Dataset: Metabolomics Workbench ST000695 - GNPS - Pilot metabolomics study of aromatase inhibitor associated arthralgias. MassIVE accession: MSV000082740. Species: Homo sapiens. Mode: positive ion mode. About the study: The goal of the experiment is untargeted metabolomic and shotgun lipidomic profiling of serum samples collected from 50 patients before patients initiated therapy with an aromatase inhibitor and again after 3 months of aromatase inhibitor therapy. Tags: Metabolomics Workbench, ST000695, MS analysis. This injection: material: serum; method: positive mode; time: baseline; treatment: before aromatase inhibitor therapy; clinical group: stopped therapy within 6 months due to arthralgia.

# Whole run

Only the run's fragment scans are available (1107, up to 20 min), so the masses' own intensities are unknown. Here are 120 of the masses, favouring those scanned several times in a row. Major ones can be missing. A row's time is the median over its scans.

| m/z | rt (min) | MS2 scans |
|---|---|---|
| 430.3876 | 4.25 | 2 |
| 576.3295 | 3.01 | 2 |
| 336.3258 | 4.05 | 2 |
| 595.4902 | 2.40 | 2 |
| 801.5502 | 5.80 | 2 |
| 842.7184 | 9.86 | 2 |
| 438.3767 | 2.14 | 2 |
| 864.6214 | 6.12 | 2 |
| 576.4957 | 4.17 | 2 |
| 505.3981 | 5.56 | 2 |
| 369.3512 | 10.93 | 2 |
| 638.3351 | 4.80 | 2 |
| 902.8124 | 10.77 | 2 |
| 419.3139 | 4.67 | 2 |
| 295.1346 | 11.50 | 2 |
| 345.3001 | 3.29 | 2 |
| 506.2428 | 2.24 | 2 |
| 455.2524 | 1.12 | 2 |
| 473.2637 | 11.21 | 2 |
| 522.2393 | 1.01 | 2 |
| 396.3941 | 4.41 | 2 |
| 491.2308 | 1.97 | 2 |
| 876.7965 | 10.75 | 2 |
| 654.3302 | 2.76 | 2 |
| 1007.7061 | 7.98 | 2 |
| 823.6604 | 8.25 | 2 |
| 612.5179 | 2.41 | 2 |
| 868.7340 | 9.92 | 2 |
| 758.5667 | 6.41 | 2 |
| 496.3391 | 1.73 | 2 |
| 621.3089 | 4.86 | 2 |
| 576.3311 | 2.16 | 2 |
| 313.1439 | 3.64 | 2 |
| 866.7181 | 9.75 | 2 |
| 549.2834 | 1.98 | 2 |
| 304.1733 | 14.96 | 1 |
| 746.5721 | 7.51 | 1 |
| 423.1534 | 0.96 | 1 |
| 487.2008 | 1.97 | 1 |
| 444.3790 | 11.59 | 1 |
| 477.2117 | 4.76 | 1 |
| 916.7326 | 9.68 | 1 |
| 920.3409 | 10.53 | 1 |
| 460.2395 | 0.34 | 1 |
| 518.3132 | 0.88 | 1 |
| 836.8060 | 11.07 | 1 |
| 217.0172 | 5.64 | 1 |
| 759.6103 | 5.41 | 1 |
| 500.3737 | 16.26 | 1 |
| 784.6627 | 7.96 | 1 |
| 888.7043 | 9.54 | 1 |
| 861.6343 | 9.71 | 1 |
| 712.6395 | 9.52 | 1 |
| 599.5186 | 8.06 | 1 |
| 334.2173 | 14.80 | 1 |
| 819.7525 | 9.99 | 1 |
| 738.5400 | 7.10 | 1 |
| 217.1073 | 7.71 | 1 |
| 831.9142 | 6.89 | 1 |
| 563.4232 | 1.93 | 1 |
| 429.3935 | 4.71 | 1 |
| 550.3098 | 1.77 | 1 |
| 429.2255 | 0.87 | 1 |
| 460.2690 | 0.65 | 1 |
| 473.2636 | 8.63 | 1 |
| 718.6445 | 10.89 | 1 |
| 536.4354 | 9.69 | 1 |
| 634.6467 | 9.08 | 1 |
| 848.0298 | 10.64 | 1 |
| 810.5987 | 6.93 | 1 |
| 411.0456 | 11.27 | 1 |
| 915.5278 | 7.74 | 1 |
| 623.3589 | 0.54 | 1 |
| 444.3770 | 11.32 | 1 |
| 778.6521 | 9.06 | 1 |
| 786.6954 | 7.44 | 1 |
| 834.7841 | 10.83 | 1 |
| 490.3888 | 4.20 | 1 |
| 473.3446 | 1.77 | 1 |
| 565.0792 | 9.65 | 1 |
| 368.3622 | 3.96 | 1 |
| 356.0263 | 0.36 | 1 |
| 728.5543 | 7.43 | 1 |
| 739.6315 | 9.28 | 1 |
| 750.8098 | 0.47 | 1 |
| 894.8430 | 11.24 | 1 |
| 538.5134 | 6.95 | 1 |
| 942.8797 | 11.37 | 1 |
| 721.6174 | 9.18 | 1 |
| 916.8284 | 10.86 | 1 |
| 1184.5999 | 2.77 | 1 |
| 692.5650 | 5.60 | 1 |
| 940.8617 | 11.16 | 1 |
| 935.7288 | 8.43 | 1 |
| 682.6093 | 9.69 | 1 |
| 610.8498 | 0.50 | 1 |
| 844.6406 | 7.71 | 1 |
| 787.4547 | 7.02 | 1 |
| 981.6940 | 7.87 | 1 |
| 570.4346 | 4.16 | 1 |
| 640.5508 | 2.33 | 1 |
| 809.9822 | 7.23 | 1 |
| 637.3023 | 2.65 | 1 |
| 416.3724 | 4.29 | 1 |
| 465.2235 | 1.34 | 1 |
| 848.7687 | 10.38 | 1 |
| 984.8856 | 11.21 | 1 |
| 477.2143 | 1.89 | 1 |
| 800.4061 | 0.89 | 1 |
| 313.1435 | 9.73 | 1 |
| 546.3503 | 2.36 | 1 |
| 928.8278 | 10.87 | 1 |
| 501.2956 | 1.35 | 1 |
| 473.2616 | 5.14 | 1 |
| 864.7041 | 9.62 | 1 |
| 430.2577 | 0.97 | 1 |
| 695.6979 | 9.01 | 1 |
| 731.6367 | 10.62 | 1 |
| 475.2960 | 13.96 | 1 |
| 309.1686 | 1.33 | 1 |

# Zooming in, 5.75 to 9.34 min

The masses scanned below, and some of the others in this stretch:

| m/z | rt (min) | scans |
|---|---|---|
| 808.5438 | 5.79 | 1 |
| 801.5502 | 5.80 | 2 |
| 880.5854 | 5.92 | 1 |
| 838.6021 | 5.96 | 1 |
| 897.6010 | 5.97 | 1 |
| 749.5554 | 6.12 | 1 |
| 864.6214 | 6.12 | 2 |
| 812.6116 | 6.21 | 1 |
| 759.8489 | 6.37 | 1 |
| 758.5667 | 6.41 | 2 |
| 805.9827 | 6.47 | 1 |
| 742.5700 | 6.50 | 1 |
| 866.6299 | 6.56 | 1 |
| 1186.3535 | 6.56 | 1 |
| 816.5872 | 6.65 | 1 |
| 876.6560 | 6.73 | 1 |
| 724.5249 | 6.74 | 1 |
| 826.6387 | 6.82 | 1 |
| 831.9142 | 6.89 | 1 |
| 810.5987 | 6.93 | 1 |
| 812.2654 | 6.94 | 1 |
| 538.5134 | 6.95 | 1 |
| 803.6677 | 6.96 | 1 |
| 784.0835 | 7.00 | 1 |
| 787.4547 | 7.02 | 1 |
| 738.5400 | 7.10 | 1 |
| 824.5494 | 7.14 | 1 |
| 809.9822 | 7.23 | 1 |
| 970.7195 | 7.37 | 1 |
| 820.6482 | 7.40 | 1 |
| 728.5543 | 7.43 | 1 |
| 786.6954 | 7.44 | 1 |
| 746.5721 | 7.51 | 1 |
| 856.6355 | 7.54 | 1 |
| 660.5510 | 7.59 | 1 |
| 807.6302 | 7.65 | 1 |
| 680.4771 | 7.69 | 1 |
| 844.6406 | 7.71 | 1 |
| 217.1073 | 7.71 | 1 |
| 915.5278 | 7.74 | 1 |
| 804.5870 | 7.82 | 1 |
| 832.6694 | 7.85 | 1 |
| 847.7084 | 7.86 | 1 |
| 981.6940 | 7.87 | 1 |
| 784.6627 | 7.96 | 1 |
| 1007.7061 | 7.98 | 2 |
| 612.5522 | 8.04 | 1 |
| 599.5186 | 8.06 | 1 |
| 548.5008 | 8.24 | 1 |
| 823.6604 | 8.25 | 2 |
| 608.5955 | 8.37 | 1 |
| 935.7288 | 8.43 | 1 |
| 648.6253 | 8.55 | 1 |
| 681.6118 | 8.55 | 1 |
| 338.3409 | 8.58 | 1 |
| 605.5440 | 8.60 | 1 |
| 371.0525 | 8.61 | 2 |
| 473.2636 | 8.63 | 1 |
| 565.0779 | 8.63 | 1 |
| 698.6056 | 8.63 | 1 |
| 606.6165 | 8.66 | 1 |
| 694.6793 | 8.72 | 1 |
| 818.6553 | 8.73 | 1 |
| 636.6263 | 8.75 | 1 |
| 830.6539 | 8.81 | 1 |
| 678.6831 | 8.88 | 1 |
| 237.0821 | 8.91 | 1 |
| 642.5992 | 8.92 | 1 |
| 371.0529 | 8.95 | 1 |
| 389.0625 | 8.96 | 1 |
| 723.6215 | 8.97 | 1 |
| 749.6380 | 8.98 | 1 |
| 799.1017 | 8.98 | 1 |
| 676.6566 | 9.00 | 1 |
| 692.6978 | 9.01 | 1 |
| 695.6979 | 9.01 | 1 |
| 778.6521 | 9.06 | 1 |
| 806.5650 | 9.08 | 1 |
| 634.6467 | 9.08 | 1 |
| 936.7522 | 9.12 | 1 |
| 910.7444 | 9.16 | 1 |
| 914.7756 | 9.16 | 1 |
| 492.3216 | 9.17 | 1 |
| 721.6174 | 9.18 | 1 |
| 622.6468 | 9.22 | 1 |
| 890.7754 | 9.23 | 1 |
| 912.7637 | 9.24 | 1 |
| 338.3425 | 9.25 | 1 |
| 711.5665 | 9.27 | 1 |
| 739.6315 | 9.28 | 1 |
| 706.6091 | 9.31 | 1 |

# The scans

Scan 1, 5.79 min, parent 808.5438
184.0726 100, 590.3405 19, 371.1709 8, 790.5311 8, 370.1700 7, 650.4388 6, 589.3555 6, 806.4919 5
Best ion formula, uncertain: C45H79NO9P+.
Fragment ions:
  184.0726 = C5H15NO4P+
  590.3405 = C29H53NO9P+
  650.4388 = C33H65NO9P+

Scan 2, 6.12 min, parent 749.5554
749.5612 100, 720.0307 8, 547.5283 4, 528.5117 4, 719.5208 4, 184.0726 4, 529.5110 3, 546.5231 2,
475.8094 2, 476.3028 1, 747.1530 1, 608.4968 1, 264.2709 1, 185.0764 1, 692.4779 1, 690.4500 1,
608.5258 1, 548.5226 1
Best ion formula, uncertain: C43H78N2O6P+.
Fragment ions:
  184.0726 = C5H15NO4P+
  528.5117 = C36H66NO+
  546.5231 = C36H68NO2+
  548.5226 = C39H66N+
  749.5612 = C43H78N2O6P+ precursor

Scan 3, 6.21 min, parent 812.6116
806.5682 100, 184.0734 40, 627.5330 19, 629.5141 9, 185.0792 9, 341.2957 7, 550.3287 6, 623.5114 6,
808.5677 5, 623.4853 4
Best ion formula, uncertain: C46H87NO8P+.

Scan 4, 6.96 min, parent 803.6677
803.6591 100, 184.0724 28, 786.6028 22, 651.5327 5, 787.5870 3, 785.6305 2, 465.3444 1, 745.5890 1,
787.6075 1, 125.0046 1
C45H92N2O7P+; most likely C45H91N2O7P as [M+H]+. No structure assigned.
Fragment ions:
  184.0724 = C5H15NO4P+
  465.3444 = C23H50N2O5P+
  651.5327 = C36H76O7P+
  745.5890 = C41H82N2O7P+ (loss of C4H10)
  803.6591 = C45H92N2O7P+ precursor

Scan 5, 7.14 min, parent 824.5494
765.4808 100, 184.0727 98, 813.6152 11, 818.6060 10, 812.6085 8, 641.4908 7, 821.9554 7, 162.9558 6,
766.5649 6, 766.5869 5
Best ion formula, uncertain: C47H80NNaO7P+. This ion alone may not settle the call.
Fragment ions:
  765.4808 = C44H71NaO7P+ (loss of C3H9N)

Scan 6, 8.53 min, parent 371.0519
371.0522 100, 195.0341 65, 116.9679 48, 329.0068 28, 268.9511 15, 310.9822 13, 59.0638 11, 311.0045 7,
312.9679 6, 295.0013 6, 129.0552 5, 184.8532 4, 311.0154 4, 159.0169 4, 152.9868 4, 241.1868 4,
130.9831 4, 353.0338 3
Reads as metal adduct ion. A better scan would help confirm this.

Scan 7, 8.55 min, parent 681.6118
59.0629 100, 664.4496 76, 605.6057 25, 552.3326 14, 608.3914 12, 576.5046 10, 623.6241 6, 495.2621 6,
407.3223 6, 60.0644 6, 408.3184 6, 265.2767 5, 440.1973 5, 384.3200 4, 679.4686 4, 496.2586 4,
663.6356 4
Best ion formula, uncertain: C41H81N2O5+. A better scan would help confirm this.

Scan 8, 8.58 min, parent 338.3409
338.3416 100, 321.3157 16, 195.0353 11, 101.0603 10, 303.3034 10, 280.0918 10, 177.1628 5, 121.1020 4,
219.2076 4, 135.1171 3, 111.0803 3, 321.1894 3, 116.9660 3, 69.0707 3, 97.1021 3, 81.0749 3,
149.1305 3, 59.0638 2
Composition C22H44NO+; not identified further.

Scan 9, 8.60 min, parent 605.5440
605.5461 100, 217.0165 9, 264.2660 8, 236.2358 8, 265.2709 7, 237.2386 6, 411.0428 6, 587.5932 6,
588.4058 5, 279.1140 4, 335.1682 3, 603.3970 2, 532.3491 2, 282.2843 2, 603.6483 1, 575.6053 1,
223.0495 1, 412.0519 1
Not annotated.

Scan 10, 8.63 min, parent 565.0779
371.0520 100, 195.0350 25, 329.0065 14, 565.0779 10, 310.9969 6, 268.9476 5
Formula candidates: C16H27N2O16P2+, score 0.11.

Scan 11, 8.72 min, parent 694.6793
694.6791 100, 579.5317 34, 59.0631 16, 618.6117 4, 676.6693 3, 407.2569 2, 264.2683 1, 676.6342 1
Reads as inorganic or metal-containing ion.

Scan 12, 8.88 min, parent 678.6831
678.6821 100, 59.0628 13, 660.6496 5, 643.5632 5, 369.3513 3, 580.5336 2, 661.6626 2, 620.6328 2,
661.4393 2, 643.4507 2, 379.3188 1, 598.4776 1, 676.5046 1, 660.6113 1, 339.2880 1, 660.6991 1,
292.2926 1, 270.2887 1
Reads as inorganic or metal-containing ion. A better scan would help confirm this.

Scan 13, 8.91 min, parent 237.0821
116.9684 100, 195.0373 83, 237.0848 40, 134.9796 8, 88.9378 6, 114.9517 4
Reads as inorganic or metal-containing ion.

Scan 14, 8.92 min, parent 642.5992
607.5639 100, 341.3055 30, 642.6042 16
Best ion formula, uncertain: C39H80NO5+.
Fragment ions:
  341.3055 = C21H41O3+
  607.5639 = C39H75O4+ (loss of H2O + NH3)
  642.6042 = C39H80NO5+ precursor

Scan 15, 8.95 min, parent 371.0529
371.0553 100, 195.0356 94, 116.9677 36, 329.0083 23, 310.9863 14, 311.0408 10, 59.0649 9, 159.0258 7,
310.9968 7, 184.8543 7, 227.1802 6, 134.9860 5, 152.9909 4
Reads as metal adduct ion.

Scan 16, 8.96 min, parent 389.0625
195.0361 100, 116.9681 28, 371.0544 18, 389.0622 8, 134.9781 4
Possibly a dimer of the ion at 195.0361. Losses from the precursor: H2O to 371.0544.

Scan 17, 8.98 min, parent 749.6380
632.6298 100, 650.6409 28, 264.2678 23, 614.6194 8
Formula candidates: C45H85N2O6+, score 0.11.

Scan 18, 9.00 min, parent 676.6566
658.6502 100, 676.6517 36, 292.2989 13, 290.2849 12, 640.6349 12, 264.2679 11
Tentatively the lipid Cer 44:2;O2 (C44H85NO3, [M+H]+).
Fragment ions:
  264.2679 = C18H34N+
  290.2849 = C20H36N+
  292.2989 = C20H38N+
  640.6349 = C44H82NO+ (loss of 2 H2O)
  658.6502 = C44H84NO2+ (loss of H2O)

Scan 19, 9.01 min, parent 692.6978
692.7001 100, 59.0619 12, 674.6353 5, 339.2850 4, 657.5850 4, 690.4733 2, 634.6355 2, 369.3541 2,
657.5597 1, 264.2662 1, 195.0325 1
Best ion formula, uncertain: C44H90N3O2+. This ion alone may not settle the call.

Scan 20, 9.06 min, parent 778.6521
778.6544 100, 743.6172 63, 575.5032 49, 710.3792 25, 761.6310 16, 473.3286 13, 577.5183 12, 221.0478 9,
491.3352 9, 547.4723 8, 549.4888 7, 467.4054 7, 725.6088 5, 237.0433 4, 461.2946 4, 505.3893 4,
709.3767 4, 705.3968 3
Losses from the precursor: NH3 to 761.6310, H2O + NH3 to 743.6172.

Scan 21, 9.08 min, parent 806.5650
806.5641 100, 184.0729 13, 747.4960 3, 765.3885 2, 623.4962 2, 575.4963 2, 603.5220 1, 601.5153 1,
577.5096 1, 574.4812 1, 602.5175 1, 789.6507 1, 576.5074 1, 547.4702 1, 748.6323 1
C46H81NO8P+; most likely C46H80NO8P as [M+H]+. No structure assigned. Class: Glycerophospholipids.
Fragment ions:
  184.0729 = C5H15NO4P+
  547.4702 = C35H63O4+
  574.4812 = C36H64NO4+
  576.5074 = C33H71NO4P+
  747.4960 = C43H72O8P+ (loss of C3H9N)
  806.5641 = C46H81NO8P+ precursor

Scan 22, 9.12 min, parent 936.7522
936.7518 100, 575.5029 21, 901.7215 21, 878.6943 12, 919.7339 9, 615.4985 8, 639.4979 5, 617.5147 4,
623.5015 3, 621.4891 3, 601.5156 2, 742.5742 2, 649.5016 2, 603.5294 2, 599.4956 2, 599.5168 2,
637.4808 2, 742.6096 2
Losses from the precursor: NH3 to 919.7339, H2O + NH3 to 901.7215.

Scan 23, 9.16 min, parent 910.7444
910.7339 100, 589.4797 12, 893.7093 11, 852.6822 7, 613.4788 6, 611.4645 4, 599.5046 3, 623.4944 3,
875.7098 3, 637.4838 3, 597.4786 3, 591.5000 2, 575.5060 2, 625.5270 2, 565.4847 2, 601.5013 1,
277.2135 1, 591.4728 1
Composition C57H100NO7+; not identified further. Class: Glycerolipids. A better scan would help confirm this.
Fragment ions:
  565.4847 = C35H65O5+
  589.4797 = C37H65O5+
  591.4728 = C40H63O3+
  591.5000 = C37H67O5+
  599.5046 = C39H67O4+
  601.5013 = C35H69O7+
  611.4645 = C39H63O5+
  613.4788 = C39H65O5+
  637.4838 = C41H65O5+
  875.7098 = C57H95O6+ (loss of H2O + NH3)

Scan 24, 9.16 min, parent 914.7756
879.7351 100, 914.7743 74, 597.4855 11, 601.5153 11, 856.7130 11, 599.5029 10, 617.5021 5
Composition C57H104NO7+; not identified further.

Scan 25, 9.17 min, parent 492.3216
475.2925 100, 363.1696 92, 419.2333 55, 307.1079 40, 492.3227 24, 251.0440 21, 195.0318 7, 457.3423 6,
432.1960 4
C28H47NO4P+; most likely C28H43O4P as [M+NH4]+. No structure assigned. Class: Organic phosphoric acids and derivatives.
Fragment ions:
  307.1079 = C16H20O4P+
  363.1696 = C20H28O4P+
  419.2333 = C24H36O4P+ (loss of C4H11N)
  492.3227 = C28H47NO4P+ precursor
Structure candidates for C28H43O4P [M+NH4]+, most likely first:
  bis(2,4-ditert-butylphenyl) hydrogen phosphate, CC(C)(C)c1ccc(OP(=O)(O)Oc2ccc(C(C)(C)C)cc2C(C)(C)C)c(C(C)(C)C)c1, p=43%
  none of these, p=57%

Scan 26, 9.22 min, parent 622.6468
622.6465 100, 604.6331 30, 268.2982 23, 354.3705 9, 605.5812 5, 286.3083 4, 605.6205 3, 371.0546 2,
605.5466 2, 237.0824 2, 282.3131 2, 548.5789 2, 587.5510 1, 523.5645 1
C41H84NO2+; most likely C41H83NO2 as [M+H]+. No structure assigned. A better scan would help confirm this.
Fragment ions:
  268.2982 = C18H38N+
  282.3131 = C19H40N+
  286.3083 = C18H40NO+
  354.3705 = C23H48NO+
  548.5789 = C37H74NO+ (loss of C4H10O)
  605.6205 = C41H81O2+ (loss of NH3)
  622.6465 = C41H84NO2+ precursor
Structure candidates for C41H83NO2 [M+H]+, most likely first:
  CCCCCCCCCCCCCCCCCCCCCCC(=O)NC(C)C(O)CCCCCCCCCCCCCCC (in silico), p=7%
  CCCCCCCCCCCCCCCCCCCCCCC(=O)NC(CO)CCCCCCCCCCCCCCCC (in silico), p=4%
  none of these, p=89%

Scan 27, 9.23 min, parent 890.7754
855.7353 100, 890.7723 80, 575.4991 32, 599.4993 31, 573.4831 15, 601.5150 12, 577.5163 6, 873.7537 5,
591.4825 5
Composition C55H104NO7+; not identified further.

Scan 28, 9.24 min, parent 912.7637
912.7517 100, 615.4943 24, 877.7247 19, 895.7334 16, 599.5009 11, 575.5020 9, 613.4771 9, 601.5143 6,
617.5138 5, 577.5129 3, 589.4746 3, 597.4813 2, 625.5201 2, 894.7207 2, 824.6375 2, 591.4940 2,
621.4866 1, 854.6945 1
Best ion formula, uncertain: C57H102NO7+.
Fragment ions:
  575.5020 = C37H67O4+
  591.4940 = C37H67O5+
  599.5009 = C39H67O4+
  601.5143 = C39H69O4+
  615.4943 = C39H67O5+
  617.5138 = C39H69O5+
  625.5201 = C41H69O4+
  877.7247 = C57H97O6+ (loss of H2O + NH3)
  895.7334 = C57H99O7+ (loss of NH3)

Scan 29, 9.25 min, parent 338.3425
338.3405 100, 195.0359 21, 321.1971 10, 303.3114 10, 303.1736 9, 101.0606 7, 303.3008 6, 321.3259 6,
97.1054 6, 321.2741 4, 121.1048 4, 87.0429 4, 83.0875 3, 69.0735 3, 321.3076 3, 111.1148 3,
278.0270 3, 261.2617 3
Composition C22H44NO+; not identified further. A better scan would help confirm this.

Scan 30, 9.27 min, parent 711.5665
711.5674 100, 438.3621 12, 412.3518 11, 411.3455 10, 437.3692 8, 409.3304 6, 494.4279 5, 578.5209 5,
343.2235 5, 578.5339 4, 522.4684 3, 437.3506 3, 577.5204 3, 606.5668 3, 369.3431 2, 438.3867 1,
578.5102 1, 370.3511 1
Composition C47H76NaO3+; not identified further. This ion alone may not settle the call.

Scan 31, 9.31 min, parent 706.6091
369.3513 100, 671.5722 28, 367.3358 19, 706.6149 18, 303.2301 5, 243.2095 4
Lipid CE 20:4;O (C47H76O3, [M+NH4]+); chains and positions are not fixed.
Fragment ions:
  243.2095 = C18H27+
  303.2301 = C20H31O2+
  367.3358 = C27H43+
  369.3513 = C27H45+
  671.5722 = C47H75O2+ (loss of H2O + NH3)
  706.6149 = C47H80NO3+ precursor

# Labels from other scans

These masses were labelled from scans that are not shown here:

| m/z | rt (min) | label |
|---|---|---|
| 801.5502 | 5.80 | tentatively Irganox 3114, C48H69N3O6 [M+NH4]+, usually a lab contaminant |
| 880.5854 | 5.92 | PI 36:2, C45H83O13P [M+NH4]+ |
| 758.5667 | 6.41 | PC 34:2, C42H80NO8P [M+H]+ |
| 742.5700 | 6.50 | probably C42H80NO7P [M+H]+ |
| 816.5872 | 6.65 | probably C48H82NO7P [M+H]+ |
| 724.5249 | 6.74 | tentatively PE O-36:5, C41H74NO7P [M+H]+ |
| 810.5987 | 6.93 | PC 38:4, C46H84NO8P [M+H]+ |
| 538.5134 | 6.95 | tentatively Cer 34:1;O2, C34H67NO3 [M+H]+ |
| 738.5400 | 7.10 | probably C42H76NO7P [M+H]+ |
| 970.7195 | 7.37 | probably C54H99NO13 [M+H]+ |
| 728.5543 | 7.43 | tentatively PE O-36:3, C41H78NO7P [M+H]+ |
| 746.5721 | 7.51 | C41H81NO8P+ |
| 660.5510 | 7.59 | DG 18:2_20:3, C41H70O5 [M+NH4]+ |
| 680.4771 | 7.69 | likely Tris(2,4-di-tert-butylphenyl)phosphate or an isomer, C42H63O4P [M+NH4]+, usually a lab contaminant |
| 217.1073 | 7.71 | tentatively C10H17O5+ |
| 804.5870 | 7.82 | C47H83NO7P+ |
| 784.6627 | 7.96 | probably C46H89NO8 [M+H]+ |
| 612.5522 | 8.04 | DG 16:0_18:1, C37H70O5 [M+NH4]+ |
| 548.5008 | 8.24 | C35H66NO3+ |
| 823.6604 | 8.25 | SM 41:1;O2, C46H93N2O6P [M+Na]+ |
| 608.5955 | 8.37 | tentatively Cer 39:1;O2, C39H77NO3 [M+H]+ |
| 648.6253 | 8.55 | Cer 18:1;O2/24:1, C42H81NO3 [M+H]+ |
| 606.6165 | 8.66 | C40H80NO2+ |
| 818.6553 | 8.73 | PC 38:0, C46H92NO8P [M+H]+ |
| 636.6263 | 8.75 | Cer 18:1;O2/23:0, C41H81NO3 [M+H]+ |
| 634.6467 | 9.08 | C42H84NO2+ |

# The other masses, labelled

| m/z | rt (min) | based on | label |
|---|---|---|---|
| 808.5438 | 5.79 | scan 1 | tentatively C45H79NO9P+ |
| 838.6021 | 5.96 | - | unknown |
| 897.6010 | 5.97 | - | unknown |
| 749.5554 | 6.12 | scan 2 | tentatively C43H78N2O6P+ |
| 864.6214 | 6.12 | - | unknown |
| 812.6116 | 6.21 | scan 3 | tentatively C46H87NO8P+ |
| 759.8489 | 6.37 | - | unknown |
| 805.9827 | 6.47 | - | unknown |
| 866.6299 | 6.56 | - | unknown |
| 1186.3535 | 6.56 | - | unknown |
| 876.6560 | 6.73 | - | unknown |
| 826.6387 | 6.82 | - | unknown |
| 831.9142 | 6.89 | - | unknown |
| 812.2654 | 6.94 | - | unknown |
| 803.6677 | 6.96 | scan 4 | probably C45H91N2O7P [M+H]+ |
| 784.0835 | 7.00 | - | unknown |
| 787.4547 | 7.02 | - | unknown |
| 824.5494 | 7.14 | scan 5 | tentatively C47H80NNaO7P+ |
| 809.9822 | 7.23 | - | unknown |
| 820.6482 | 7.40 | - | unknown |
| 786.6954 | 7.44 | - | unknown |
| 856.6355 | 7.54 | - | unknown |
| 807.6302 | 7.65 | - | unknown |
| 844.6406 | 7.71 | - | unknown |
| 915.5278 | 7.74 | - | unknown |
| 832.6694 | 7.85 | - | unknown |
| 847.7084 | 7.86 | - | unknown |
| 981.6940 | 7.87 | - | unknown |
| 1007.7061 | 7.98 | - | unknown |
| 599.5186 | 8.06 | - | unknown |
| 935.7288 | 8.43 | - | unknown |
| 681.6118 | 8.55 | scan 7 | tentatively C41H81N2O5+ |
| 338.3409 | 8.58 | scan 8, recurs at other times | probably C22H44NO+ (perhaps background, or a peak's tail) |
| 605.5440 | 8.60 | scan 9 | unknown |
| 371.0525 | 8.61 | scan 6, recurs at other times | probably a metal adduct ion (perhaps background, or a peak's tail) |
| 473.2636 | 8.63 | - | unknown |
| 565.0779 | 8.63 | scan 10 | unknown |
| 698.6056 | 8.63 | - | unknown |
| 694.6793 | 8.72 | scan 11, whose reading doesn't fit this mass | unknown |
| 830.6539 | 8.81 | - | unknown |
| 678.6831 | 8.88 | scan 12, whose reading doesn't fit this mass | unknown |
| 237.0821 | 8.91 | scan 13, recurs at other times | probably an inorganic or metal-containing ion (perhaps background, or a peak's tail) |
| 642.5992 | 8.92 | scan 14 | tentatively C39H80NO5+ |
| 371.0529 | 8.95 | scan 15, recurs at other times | probably a metal adduct ion (perhaps background, or a peak's tail) |
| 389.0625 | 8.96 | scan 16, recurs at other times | unknown (perhaps background, or a peak's tail) |
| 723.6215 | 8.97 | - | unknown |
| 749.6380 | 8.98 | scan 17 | unknown |
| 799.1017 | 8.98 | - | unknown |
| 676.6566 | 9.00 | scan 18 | tentatively Cer 44:2;O2, C44H85NO3 [M+H]+ |
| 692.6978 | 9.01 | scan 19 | tentatively C44H90N3O2+ |
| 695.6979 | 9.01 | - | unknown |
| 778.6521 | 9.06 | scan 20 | unknown |
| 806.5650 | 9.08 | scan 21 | probably C46H80NO8P [M+H]+ |
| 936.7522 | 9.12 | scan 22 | unknown |
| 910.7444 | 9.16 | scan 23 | probably C57H100NO7+ |
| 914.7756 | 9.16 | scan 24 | probably C57H104NO7+ |
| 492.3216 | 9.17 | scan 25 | probably C28H43O4P [M+NH4]+ |
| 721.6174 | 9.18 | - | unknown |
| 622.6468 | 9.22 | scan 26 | probably C41H83NO2 [M+H]+ |
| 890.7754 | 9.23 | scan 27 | probably C55H104NO7+ |
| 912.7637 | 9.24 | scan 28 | tentatively C57H102NO7+ |
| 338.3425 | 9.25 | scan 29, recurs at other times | probably C22H44NO+ (perhaps background, or a peak's tail) |
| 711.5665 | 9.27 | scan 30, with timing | probably [M+Na]+ of the molecule that gives 706.6091 (CE 20:4;O) |
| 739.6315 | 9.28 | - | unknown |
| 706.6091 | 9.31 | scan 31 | CE 20:4;O, C47H76O3 [M+NH4]+ |

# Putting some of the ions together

- At 9.31 min, 2 masses probably come from one molecule, CE 20:4;O (C47H76O3): 706.6091 [M+NH4]+ and 711.5665 [M+Na]+.